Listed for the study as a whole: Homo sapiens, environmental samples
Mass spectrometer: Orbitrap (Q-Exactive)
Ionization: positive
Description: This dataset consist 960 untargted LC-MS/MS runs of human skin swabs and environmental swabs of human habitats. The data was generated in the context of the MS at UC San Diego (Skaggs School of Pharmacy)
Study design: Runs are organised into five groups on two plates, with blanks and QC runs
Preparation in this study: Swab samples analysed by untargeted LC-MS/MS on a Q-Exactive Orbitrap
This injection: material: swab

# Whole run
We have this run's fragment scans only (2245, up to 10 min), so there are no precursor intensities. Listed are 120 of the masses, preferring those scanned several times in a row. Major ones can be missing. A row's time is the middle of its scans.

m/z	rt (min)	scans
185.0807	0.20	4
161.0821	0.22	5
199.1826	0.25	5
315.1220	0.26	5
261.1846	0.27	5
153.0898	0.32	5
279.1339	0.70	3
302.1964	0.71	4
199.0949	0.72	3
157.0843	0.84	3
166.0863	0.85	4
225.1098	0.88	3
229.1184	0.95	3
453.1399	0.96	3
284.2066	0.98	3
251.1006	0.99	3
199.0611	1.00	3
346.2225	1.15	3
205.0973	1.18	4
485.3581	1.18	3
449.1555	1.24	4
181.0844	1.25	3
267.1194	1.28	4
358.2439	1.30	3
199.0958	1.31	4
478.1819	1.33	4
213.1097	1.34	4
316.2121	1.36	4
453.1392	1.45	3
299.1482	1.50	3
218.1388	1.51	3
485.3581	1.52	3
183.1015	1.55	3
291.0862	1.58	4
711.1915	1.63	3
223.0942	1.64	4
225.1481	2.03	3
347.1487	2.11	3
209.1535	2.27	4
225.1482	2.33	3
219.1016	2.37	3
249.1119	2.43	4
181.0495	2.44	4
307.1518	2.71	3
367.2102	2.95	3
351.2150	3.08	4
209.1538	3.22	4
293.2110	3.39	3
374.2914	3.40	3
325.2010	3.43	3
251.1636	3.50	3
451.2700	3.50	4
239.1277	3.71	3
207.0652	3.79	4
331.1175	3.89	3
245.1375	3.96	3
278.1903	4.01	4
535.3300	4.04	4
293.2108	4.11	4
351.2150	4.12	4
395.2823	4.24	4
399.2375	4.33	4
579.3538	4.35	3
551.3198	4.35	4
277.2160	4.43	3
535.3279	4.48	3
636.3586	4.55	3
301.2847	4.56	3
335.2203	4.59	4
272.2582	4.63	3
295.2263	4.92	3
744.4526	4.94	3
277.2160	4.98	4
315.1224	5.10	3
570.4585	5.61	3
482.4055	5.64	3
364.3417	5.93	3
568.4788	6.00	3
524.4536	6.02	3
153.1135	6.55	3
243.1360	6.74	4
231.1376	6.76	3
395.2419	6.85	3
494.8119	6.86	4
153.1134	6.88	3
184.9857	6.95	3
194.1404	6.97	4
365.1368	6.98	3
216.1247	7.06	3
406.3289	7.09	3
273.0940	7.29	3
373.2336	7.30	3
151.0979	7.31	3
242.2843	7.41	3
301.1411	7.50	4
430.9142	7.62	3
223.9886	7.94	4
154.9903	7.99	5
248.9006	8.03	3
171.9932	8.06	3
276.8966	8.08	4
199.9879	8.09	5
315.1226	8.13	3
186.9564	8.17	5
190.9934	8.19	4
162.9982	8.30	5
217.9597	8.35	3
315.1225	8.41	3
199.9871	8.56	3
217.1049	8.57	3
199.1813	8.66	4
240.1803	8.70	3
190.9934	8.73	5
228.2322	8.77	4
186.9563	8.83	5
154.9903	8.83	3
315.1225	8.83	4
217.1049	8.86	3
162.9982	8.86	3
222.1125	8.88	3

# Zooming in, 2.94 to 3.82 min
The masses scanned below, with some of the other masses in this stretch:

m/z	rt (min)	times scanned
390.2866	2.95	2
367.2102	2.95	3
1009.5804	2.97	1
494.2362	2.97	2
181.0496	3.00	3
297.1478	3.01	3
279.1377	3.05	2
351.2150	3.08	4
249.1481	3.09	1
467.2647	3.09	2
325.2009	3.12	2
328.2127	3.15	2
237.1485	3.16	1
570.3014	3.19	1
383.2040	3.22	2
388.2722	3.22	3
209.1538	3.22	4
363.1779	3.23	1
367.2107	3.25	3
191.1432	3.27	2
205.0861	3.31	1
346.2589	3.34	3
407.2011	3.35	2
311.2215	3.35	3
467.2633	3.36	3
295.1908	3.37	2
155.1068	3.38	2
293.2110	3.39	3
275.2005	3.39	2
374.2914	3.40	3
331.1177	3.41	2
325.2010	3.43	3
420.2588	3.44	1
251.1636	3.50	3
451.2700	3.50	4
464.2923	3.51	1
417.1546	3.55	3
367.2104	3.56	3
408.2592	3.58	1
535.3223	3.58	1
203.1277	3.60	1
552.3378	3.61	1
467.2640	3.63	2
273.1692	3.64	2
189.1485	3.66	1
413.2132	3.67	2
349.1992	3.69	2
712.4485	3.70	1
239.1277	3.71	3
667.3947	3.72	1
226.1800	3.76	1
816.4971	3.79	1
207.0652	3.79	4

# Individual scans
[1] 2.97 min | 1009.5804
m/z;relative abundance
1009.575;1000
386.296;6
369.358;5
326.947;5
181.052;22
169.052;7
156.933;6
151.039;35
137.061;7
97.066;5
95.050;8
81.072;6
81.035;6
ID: [M+Na]+ of C44H90O23; best candidate, uncertain: OCCOCCOCCOCCOCCOCCOCCOCCOCCOCCOCCOCCOCCOCCOCCOCCOCCOCCOCCOCCOCCOCCO. Another ion of the same compound would help confirm this. Confidence 0.56.
Assigned peaks:
95.050 = C6H7O+
137.061 = C8H9O2+
151.039 = C8H7O3+
1009.575 = C44H90NaO23+ (precursor)

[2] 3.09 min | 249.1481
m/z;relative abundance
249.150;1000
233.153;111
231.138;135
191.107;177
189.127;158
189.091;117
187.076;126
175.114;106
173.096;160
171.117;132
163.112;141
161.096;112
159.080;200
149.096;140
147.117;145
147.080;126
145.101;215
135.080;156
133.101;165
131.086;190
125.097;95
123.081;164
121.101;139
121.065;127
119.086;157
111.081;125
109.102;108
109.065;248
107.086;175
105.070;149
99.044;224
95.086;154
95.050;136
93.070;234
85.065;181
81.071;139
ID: Tentative: Eremofortin B (C15H20O3, [M+H]+), C=C(C)C1CC2(C)C(=CC1=O)C1OC1C(O)C2C, or a close isomer. Ambiguous: CC(C)=C1CC2(C)C(=CC1=O)C1OC1C(O)C2C fits too. Class: Organoheterocyclic compounds / Oxepanes.
Assigned peaks:
81.071 = C6H9+
93.070 = C7H9+
95.050 = C6H7O+
95.086 = C7H11+
105.070 = C8H9+
107.086 = C8H11+
109.065 = C7H9O+
119.086 = C9H11+
121.065 = C8H9O+
121.101 = C9H13+
131.086 = C10H11+
133.101 = C10H13+
135.080 = C9H11O+
145.101 = C11H13+
147.080 = C10H11O+
147.117 = C11H15+
149.096 = C10H13O+
159.080 = C11H11O+ (C4H10O2 lost)
161.096 = C11H13O+ (C4H8O2 lost)
163.112 = C11H15O+ (C4H6O2 lost)
173.096 = C12H13O+ (C3H8O2 lost)
189.127 = C13H17O+ (C2H4O2 lost)
191.107 = C12H15O2+ (C3H6O lost)
249.150 = C15H21O3+ (precursor)

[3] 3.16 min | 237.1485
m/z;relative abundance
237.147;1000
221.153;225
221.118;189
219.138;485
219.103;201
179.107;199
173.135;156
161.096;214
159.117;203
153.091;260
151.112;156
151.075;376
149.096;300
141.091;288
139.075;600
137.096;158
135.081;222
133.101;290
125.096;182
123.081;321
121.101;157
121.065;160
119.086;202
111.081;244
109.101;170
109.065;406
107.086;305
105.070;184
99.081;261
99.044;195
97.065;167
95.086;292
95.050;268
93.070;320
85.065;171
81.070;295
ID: Ion formula C14H21O3+; adduct and structure open. Confidence 1.00.
Assigned peaks:
81.070 = C6H9+
85.065 = C5H9O+
93.070 = C7H9+
95.050 = C6H7O+
95.086 = C7H11+
97.065 = C6H9O+
99.044 = C5H7O2+
99.081 = C6H11O+
105.070 = C8H9+
107.086 = C8H11+
109.065 = C7H9O+
109.101 = C8H13+
111.081 = C7H11O+
119.086 = C9H11+
121.065 = C8H9O+
121.101 = C9H13+
133.101 = C10H13+
135.081 = C9H11O+
137.096 = C9H13O+
139.075 = C8H11O2+ (C6H10O lost)
141.091 = C8H13O2+ (C6H8O lost)
149.096 = C10H13O+ (C4H8O2 lost)
151.075 = C9H11O2+ (C5H10O lost)
151.112 = C10H15O+ (C4H6O2 lost)
153.091 = C9H13O2+ (C5H8O lost)
159.117 = C12H15+ (C2H6O3 lost)
161.096 = C11H13O+ (C3H8O2 lost)
179.107 = C11H15O2+ (C3H6O lost)
219.138 = C14H19O2+ (H2O lost)
221.118 = C13H17O3+ (CH4 lost)
237.147 = C14H21O3+ (precursor)

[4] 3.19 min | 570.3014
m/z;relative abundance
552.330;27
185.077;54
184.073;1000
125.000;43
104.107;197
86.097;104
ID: Fragments with one fitting formula: 104.107 C5H14NO+, 86.097 C5H12N+.

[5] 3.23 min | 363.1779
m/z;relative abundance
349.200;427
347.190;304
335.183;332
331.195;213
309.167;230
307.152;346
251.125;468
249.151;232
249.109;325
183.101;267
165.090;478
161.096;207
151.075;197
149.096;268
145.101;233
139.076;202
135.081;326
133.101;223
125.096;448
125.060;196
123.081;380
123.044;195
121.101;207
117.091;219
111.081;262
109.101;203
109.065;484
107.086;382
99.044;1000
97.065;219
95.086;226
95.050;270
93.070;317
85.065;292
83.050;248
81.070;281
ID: Ion formula C18H28NaO6+; adduct and structure open. Another ion of the same compound would help confirm this. Confidence 0.93.
Assigned peaks:
81.070 = C6H9+
83.050 = C5H7O+
85.065 = C5H9O+
93.070 = C7H9+
95.050 = C6H7O+
95.086 = C7H11+
97.065 = C6H9O+
99.044 = C5H7O2+
107.086 = C8H11+
109.065 = C7H9O+
109.101 = C8H13+
111.081 = C7H11O+
117.091 = C6H13O2+
121.101 = C9H13+
123.044 = C7H7O2+
125.060 = C7H9O2+
133.101 = C10H13+
135.081 = C9H11O+
139.076 = C8H11O2+
145.101 = C11H13+
149.096 = C10H13O+
151.075 = C9H11O2+
161.096 = C11H13O+
183.101 = C10H15O3+
249.109 = C12H18NaO4+
251.125 = C12H20NaO4+
307.152 = C15H24NaO5+ (C3H4O lost)
309.167 = C15H26NaO5+ (C3H2O lost)
335.183 = C17H28NaO5+ (CO lost)

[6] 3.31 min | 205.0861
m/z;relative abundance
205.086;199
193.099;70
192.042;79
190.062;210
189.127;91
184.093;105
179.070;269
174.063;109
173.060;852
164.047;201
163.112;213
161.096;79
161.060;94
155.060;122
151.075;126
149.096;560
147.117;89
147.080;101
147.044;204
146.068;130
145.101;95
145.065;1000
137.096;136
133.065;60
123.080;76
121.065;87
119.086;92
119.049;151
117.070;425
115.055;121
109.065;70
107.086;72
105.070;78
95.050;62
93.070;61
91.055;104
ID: Ion formula C12H13O3+; adduct and structure open. Confidence 1.00.
Assigned peaks:
91.055 = C7H7+
93.070 = C7H9+
95.050 = C6H7O+
105.070 = C8H9+
107.086 = C8H11+ (C4H2O3 lost)
109.065 = C7H9O+ (C5H4O2 lost)
115.055 = C9H7+ (C3H6O3 lost)
117.070 = C9H9+ (C3H4O3 lost)
119.049 = C8H7O+ (C4H6O2 lost)
119.086 = C9H11+ (C3H2O3 lost)
121.065 = C8H9O+ (C4H4O2 lost)
133.065 = C9H9O+ (C3H4O2 lost)
145.065 = C10H9O+ (C2H4O2 lost)
147.044 = C9H7O2+ (C3H6O lost)
147.080 = C10H11O+ (C2H2O2 lost)
149.096 = C10H13O+ (C2O2 lost)
151.075 = C9H11O2+ (C3H2O lost)
161.060 = C10H9O2+ (C2H4O lost)
161.096 = C11H13O+ (CO2 lost)
164.047 = C9H8O3+•
173.060 = C11H9O2+ (CH4O lost)
179.070 = C10H11O3+ (C2H2 lost)
190.062 = C11H10O3+•
205.086 = C12H13O3+ (precursor)

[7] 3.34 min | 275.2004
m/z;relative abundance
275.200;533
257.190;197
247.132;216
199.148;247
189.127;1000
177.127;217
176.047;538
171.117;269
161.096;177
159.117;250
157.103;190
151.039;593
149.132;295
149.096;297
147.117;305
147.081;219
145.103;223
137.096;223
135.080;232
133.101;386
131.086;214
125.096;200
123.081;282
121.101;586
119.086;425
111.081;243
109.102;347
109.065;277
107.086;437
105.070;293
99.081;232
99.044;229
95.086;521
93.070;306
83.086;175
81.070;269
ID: Ion formula C18H27O2+; adduct and structure open. Confidence 1.00.
Assigned peaks:
81.070 = C6H9+
83.086 = C6H11+
93.070 = C7H9+
95.086 = C7H11+
99.044 = C5H7O2+
99.081 = C6H11O+
105.070 = C8H9+
107.086 = C8H11+
109.065 = C7H9O+
109.102 = C8H13+
111.081 = C7H11O+
119.086 = C9H11+
121.101 = C9H13+
131.086 = C10H11+
133.101 = C10H13+
135.080 = C9H11O+
137.096 = C9H13O+
147.081 = C10H11O+
147.117 = C11H15+
149.096 = C10H13O+
149.132 = C11H17+
159.117 = C12H15+
161.096 = C11H13O+
171.117 = C13H15+
177.127 = C12H17O+ (C6H10O lost)
189.127 = C13H17O+ (C5H10O lost)
199.148 = C15H19+ (C3H8O2 lost)
257.190 = C18H25O+ (H2O lost)
275.200 = C18H27O2+ (precursor)

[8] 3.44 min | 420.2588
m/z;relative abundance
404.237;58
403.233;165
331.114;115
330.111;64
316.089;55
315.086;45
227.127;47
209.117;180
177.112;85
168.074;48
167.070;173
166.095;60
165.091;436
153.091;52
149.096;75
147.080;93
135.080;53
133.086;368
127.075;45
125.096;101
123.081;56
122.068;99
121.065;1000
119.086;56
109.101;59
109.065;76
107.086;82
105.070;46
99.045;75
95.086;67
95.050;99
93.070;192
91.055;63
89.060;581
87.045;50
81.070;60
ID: [M+NH4]+ of C20H34O8, probably OCCOCCOCCOCCOCCOCCOCCOc1ccccc1. Confidence 0.75. Class: Phenol ethers.
Structure candidates for C20H34O8 [M+NH4]+, most likely first:
OCCOCCOCCOCCOCCOCCOCCOc1ccccc1 0.75
other 0.25
Assigned peaks:
81.070 = C6H9+
87.045 = C4H7O2+
89.060 = C4H9O2+
91.055 = C7H7+
93.070 = C7H9+
95.050 = C6H7O+
95.086 = C7H11+
99.045 = C5H7O2+
105.070 = C8H9+
107.086 = C8H11+
109.065 = C7H9O+
109.101 = C8H13+
119.086 = C9H11+
121.065 = C8H9O+
127.075 = C7H11O2+
133.086 = C6H13O3+
135.080 = C9H11O+
147.080 = C10H11O+
149.096 = C10H13O+
153.091 = C9H13O2+
165.091 = C10H13O2+
167.070 = C9H11O3+
177.112 = C8H17O4+
209.117 = C12H17O3+
227.127 = C12H19O4+
403.233 = C20H35O8+ (NH3 lost)

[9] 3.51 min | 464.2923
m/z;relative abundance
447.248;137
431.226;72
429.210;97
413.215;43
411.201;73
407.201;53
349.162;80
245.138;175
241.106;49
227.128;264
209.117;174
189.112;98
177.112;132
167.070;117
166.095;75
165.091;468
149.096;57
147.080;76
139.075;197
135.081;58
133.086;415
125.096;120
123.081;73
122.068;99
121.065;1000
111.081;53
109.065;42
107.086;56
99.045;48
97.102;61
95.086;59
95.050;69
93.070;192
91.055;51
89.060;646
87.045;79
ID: Fragments with one fitting formula: 149.096 C10H13O+, 135.081 C9H11O+, 133.086 C6H13O3+, 121.065 C8H9O+, 111.081 C7H11O+, 107.086 C8H11+, 97.102 C7H13+, 95.086 C7H11+, 95.050 C6H7O+, 93.070 C7H9+, 91.055 C7H7+, 89.060 C4H9O2+, 87.045 C4H7O2+.

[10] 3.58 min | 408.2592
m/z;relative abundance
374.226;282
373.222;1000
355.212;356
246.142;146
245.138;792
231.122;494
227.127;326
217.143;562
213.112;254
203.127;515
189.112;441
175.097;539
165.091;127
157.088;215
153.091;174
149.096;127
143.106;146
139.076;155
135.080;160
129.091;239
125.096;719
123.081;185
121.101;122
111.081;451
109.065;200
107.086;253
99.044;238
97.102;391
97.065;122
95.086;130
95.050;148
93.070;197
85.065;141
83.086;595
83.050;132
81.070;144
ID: C19H38NO8+; most likely C19H34O8 as [M+NH4]+. No structure assigned. Confidence 0.98.
Assigned peaks:
81.070 = C6H9+
83.050 = C5H7O+
83.086 = C6H11+
85.065 = C5H9O+
93.070 = C7H9+
95.050 = C6H7O+
95.086 = C7H11+
97.065 = C6H9O+
97.102 = C7H13+
99.044 = C5H7O2+
107.086 = C8H11+
109.065 = C7H9O+
111.081 = C7H11O+
121.101 = C9H13+
129.091 = C7H13O2+
135.080 = C9H11O+
139.076 = C8H11O2+
143.106 = C8H15O2+
149.096 = C10H13O+
153.091 = C9H13O2+
165.091 = C10H13O2+
175.097 = C8H15O4+
189.112 = C9H17O4+
203.127 = C10H19O4+
213.112 = C11H17O4+
217.143 = C11H21O4+
231.122 = C11H19O5+
245.138 = C12H21O5+
355.212 = C19H31O6+ (2 H2O + NH3 lost)
373.222 = C19H33O7+ (H2O + NH3 lost)

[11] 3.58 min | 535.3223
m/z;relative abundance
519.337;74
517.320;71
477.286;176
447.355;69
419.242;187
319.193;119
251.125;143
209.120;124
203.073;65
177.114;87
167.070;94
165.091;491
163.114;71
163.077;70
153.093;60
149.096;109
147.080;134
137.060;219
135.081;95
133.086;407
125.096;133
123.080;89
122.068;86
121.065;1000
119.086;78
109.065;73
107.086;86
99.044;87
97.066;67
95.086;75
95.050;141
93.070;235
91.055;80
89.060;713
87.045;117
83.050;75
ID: Fragments with one fitting formula: 149.096 C10H13O+, 135.081 C9H11O+, 133.086 C6H13O3+, 121.065 C8H9O+, 119.086 C9H11+, 109.065 C7H9O+, 107.086 C8H11+, 99.044 C5H7O2+, 95.086 C7H11+, 95.050 C6H7O+, 93.070 C7H9+, 91.055 C7H7+, 89.060 C4H9O2+, 87.045 C4H7O2+, 83.050 C5H7O+.

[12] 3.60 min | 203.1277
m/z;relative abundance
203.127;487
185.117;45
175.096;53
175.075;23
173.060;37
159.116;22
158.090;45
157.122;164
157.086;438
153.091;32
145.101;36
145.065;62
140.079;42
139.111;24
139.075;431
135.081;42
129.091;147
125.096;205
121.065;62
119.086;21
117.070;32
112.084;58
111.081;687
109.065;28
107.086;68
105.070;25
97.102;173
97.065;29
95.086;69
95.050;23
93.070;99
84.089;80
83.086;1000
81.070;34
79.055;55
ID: Ion formula C10H19O4+; adduct and structure open. Confidence 1.00.
Assigned peaks:
79.055 = C6H7+
83.086 = C6H11+
93.070 = C7H9+
95.086 = C7H11+
97.102 = C7H13+
107.086 = C8H11+
111.081 = C7H11O+ (C3H8O3 lost)
121.065 = C8H9O+
129.091 = C7H13O2+ (C3H6O2 lost)
135.081 = C9H11O+
139.075 = C8H11O2+
157.086 = C8H13O3+ (C2H6O lost)
157.122 = C9H17O2+ (CH2O2 lost)
175.096 = C8H15O4+ (C2H4 lost)
185.117 = C10H17O3+ (H2O lost)
203.127 = C10H19O4+ (precursor)

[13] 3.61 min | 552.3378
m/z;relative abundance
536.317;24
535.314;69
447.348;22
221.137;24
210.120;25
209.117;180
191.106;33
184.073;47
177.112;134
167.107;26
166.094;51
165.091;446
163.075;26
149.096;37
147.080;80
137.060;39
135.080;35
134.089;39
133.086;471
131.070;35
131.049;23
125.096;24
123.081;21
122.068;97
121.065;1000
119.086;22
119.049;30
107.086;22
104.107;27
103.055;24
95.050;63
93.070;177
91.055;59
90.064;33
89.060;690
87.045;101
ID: [M+NH4]+ of C26H46O11, probably OCCOCCOCCOCCOCCOCCOCCOCCOCCOCCOc1ccccc1. Confidence 0.73. Class: Phenol ethers.
Structure candidates for C26H46O11 [M+NH4]+, most likely first:
OCCOCCOCCOCCOCCOCCOCCOCCOCCOCCOc1ccccc1 0.73
other 0.27
Assigned peaks:
87.045 = C4H7O2+
89.060 = C4H9O2+
91.055 = C7H7+
93.070 = C7H9+
95.050 = C6H7O+
121.065 = C8H9O+
133.086 = C6H13O3+
147.080 = C10H11O+
165.091 = C10H13O2+
177.112 = C8H17O4+
209.117 = C12H17O3+

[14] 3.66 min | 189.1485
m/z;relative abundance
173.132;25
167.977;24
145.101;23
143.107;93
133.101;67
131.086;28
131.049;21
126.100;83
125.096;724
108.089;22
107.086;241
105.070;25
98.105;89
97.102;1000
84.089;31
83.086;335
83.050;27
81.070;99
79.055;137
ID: C10H21O3+; most likely C10H20O3 as [M+H]+. No structure assigned. Confidence 0.99. Class: Fatty Acyls.
Assigned peaks:
79.055 = C6H7+
81.070 = C6H9+
83.086 = C6H11+
97.102 = C7H13+ (C3H8O3 lost)
107.086 = C8H11+
143.107 = C8H15O2+ (C2H6O lost)

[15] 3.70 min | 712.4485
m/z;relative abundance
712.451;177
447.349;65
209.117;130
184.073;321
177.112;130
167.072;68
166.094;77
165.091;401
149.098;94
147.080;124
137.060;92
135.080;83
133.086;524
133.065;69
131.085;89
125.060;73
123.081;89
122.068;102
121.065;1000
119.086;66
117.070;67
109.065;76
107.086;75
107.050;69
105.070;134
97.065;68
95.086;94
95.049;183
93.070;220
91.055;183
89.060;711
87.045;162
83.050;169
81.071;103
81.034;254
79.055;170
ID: Ranked ion formulas (unconfirmed): C34H66NO14+ 0.54. If right, neutral C34H62O14, [M+NH4]+. Assuming C34H66NO14+: fragments: 209.117 C12H17O3+, 177.112 C8H17O4+, 165.091 C10H13O2+, 147.080 C10H11O+, 137.060 C8H9O2+, 135.080 C9H11O+, 133.086 C6H13O3+, 133.065 C9H9O+, 131.085 C10H11+, 125.060 C7H9O2+, 121.065 C8H9O+, 119.086 C9H11+, 117.070 C9H9+, 109.065 C7H9O+, 107.086 C8H11+, 107.050 C7H7O+, 105.070 C8H9+, 97.065 C6H9O+, 95.086 C7H11+, 95.049 C6H7O+, 93.070 C7H9+, 91.055 C7H7+, 89.060 C4H9O2+, 87.045 C4H7O2+, 83.050 C5H7O+, 81.034 C5H5O+, 79.055 C6H7+.

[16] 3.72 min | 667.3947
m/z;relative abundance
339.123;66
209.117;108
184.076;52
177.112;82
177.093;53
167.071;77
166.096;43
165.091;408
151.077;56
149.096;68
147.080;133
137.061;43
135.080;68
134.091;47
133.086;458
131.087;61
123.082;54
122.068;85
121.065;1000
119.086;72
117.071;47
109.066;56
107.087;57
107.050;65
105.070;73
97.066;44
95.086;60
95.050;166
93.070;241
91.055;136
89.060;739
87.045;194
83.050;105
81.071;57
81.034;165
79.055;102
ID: Fragments with one fitting formula: 167.071 C9H11O3+, 149.096 C10H13O+, 135.080 C9H11O+, 133.086 C6H13O3+, 121.065 C8H9O+, 119.086 C9H11+, 107.050 C7H7O+, 105.070 C8H9+, 95.086 C7H11+, 95.050 C6H7O+, 93.070 C7H9+, 91.055 C7H7+, 89.060 C4H9O2+, 87.045 C4H7O2+, 83.050 C5H7O+, 81.034 C5H5O+, 79.055 C6H7+. Ranked ion formulas (unconfirmed): C38H55N2O8+ 0.24.

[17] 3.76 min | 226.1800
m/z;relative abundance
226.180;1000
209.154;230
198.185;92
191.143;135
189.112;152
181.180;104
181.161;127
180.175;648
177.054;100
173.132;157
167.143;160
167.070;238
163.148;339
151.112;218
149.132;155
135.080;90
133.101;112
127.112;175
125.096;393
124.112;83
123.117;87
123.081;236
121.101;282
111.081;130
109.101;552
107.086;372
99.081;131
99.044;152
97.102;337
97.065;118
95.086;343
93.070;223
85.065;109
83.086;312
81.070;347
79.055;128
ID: Ion formula C13H24NO2+; adduct and structure open. Confidence 0.96.
Assigned peaks:
79.055 = C6H7+
81.070 = C6H9+
83.086 = C6H11+
85.065 = C5H9O+
93.070 = C7H9+
95.086 = C7H11+
97.065 = C6H9O+
97.102 = C7H13+
99.044 = C5H7O2+
99.081 = C6H11O+
107.086 = C8H11+
109.101 = C8H13+
111.081 = C7H11O+
121.101 = C9H13+
123.117 = C9H15+
124.112 = C8H14N+
127.112 = C8H15O+ (C5H9NO lost)
133.101 = C10H13+
149.132 = C11H17+ (C2H7NO2 lost)
151.112 = C10H15O+ (C3H9NO lost)
163.148 = C12H19+ (CH5NO2 lost)
167.143 = C11H19O+ (C2H5NO lost)
173.132 = C13H17+ (2 H2O + NH3 lost)
180.175 = C12H22N+ (CH2O2 lost)
191.143 = C13H19O+ (H2O + NH3 lost)
198.185 = C12H24NO+ (CO lost)
209.154 = C13H21O2+ (NH3 lost)
226.180 = C13H24NO2+ (precursor)

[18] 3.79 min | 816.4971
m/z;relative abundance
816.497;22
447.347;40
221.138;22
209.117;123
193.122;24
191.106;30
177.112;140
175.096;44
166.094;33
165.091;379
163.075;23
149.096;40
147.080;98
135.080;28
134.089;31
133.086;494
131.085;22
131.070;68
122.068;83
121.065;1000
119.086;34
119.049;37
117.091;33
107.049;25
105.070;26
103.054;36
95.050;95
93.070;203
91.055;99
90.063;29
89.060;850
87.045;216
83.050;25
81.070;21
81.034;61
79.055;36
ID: C38H74NO17+; most likely C38H70O17 as [M+NH4]+. No structure assigned. Confidence 0.75.
Structure candidates for C38H70O17 [M+NH4]+, most likely first:
OCCOCCOCCOCCOCCOCCOCCOCCOCCOCCOCCOCCOCCOCCOCCOCCOc1ccccc1 (in silico) 0.21
other 0.79
Assigned peaks:
81.034 = C5H5O+
87.045 = C4H7O2+
89.060 = C4H9O2+
91.055 = C7H7+
93.070 = C7H9+
95.050 = C6H7O+
121.065 = C8H9O+
131.070 = C6H11O3+
133.086 = C6H13O3+
147.080 = C10H11O+
149.096 = C10H13O+
165.091 = C10H13O2+
175.096 = C8H15O4+
177.112 = C8H17O4+
209.117 = C12H17O3+
447.347 = C28H47O4+
816.497 = C38H74NO17+ (precursor)

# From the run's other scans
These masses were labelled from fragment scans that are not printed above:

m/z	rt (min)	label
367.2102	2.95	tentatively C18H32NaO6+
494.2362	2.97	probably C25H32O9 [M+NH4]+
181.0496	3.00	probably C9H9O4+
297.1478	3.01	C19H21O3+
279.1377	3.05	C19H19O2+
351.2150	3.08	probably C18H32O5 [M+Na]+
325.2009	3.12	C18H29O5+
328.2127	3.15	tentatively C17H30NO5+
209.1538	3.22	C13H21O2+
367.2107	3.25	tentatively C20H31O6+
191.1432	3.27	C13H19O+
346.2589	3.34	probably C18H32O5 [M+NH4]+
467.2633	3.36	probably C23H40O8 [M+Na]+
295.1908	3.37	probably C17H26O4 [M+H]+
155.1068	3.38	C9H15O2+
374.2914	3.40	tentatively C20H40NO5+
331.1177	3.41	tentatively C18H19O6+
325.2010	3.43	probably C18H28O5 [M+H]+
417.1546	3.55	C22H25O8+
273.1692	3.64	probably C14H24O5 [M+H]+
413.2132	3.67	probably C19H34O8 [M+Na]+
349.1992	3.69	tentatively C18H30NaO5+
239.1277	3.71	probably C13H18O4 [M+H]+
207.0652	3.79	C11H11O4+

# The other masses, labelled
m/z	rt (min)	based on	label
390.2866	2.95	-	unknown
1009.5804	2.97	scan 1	tentatively OCCOCCOCCOCCOCCOCCOCCOCCOCCOCCOCCOCCOCCOCCOCCOCCOCCOCCOCCOCCOCCOCCO, C44H90O23 [M+Na]+, usually a lab contaminant
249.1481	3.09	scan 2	tentatively Eremofortin B or an isomer, C15H20O3 [M+H]+
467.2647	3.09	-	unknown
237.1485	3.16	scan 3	C14H21O3+
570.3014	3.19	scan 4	unknown
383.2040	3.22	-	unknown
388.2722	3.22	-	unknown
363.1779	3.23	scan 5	probably C18H28NaO6+
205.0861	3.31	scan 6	C12H13O3+
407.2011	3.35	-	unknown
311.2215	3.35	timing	probably [M+H-H2O]+ of the molecule that gives 346.2589 (C18H32O5)
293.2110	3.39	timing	probably [M+H-2H2O]+ of the molecule that gives 346.2589 (C18H32O5)
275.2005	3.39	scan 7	C18H27O2+
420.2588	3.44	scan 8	likely OCCOCCOCCOCCOCCOCCOCCOc1ccccc1, C20H34O8 [M+NH4]+, usually a lab contaminant
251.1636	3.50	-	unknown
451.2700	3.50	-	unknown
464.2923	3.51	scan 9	unknown
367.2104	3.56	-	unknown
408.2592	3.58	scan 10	probably C19H34O8 [M+NH4]+
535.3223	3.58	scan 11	unknown
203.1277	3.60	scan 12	C10H19O4+
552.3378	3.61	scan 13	likely OCCOCCOCCOCCOCCOCCOCCOCCOCCOCCOc1ccccc1, C26H46O11 [M+NH4]+, usually a lab contaminant
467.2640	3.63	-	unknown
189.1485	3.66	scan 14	probably C10H20O3 [M+H]+
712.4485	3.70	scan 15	unknown
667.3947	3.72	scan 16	unknown
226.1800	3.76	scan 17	C13H24NO2+
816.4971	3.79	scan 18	probably C38H70O17 [M+NH4]+, in a PEG-type series, so probably a contaminant

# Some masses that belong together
- At 3.34 min, 3 masses probably come from one molecule, C18H32O5: 346.2589 [M+NH4]+, 311.2215 [M+H-H2O]+ and 293.2110 [M+H-2H2O]+.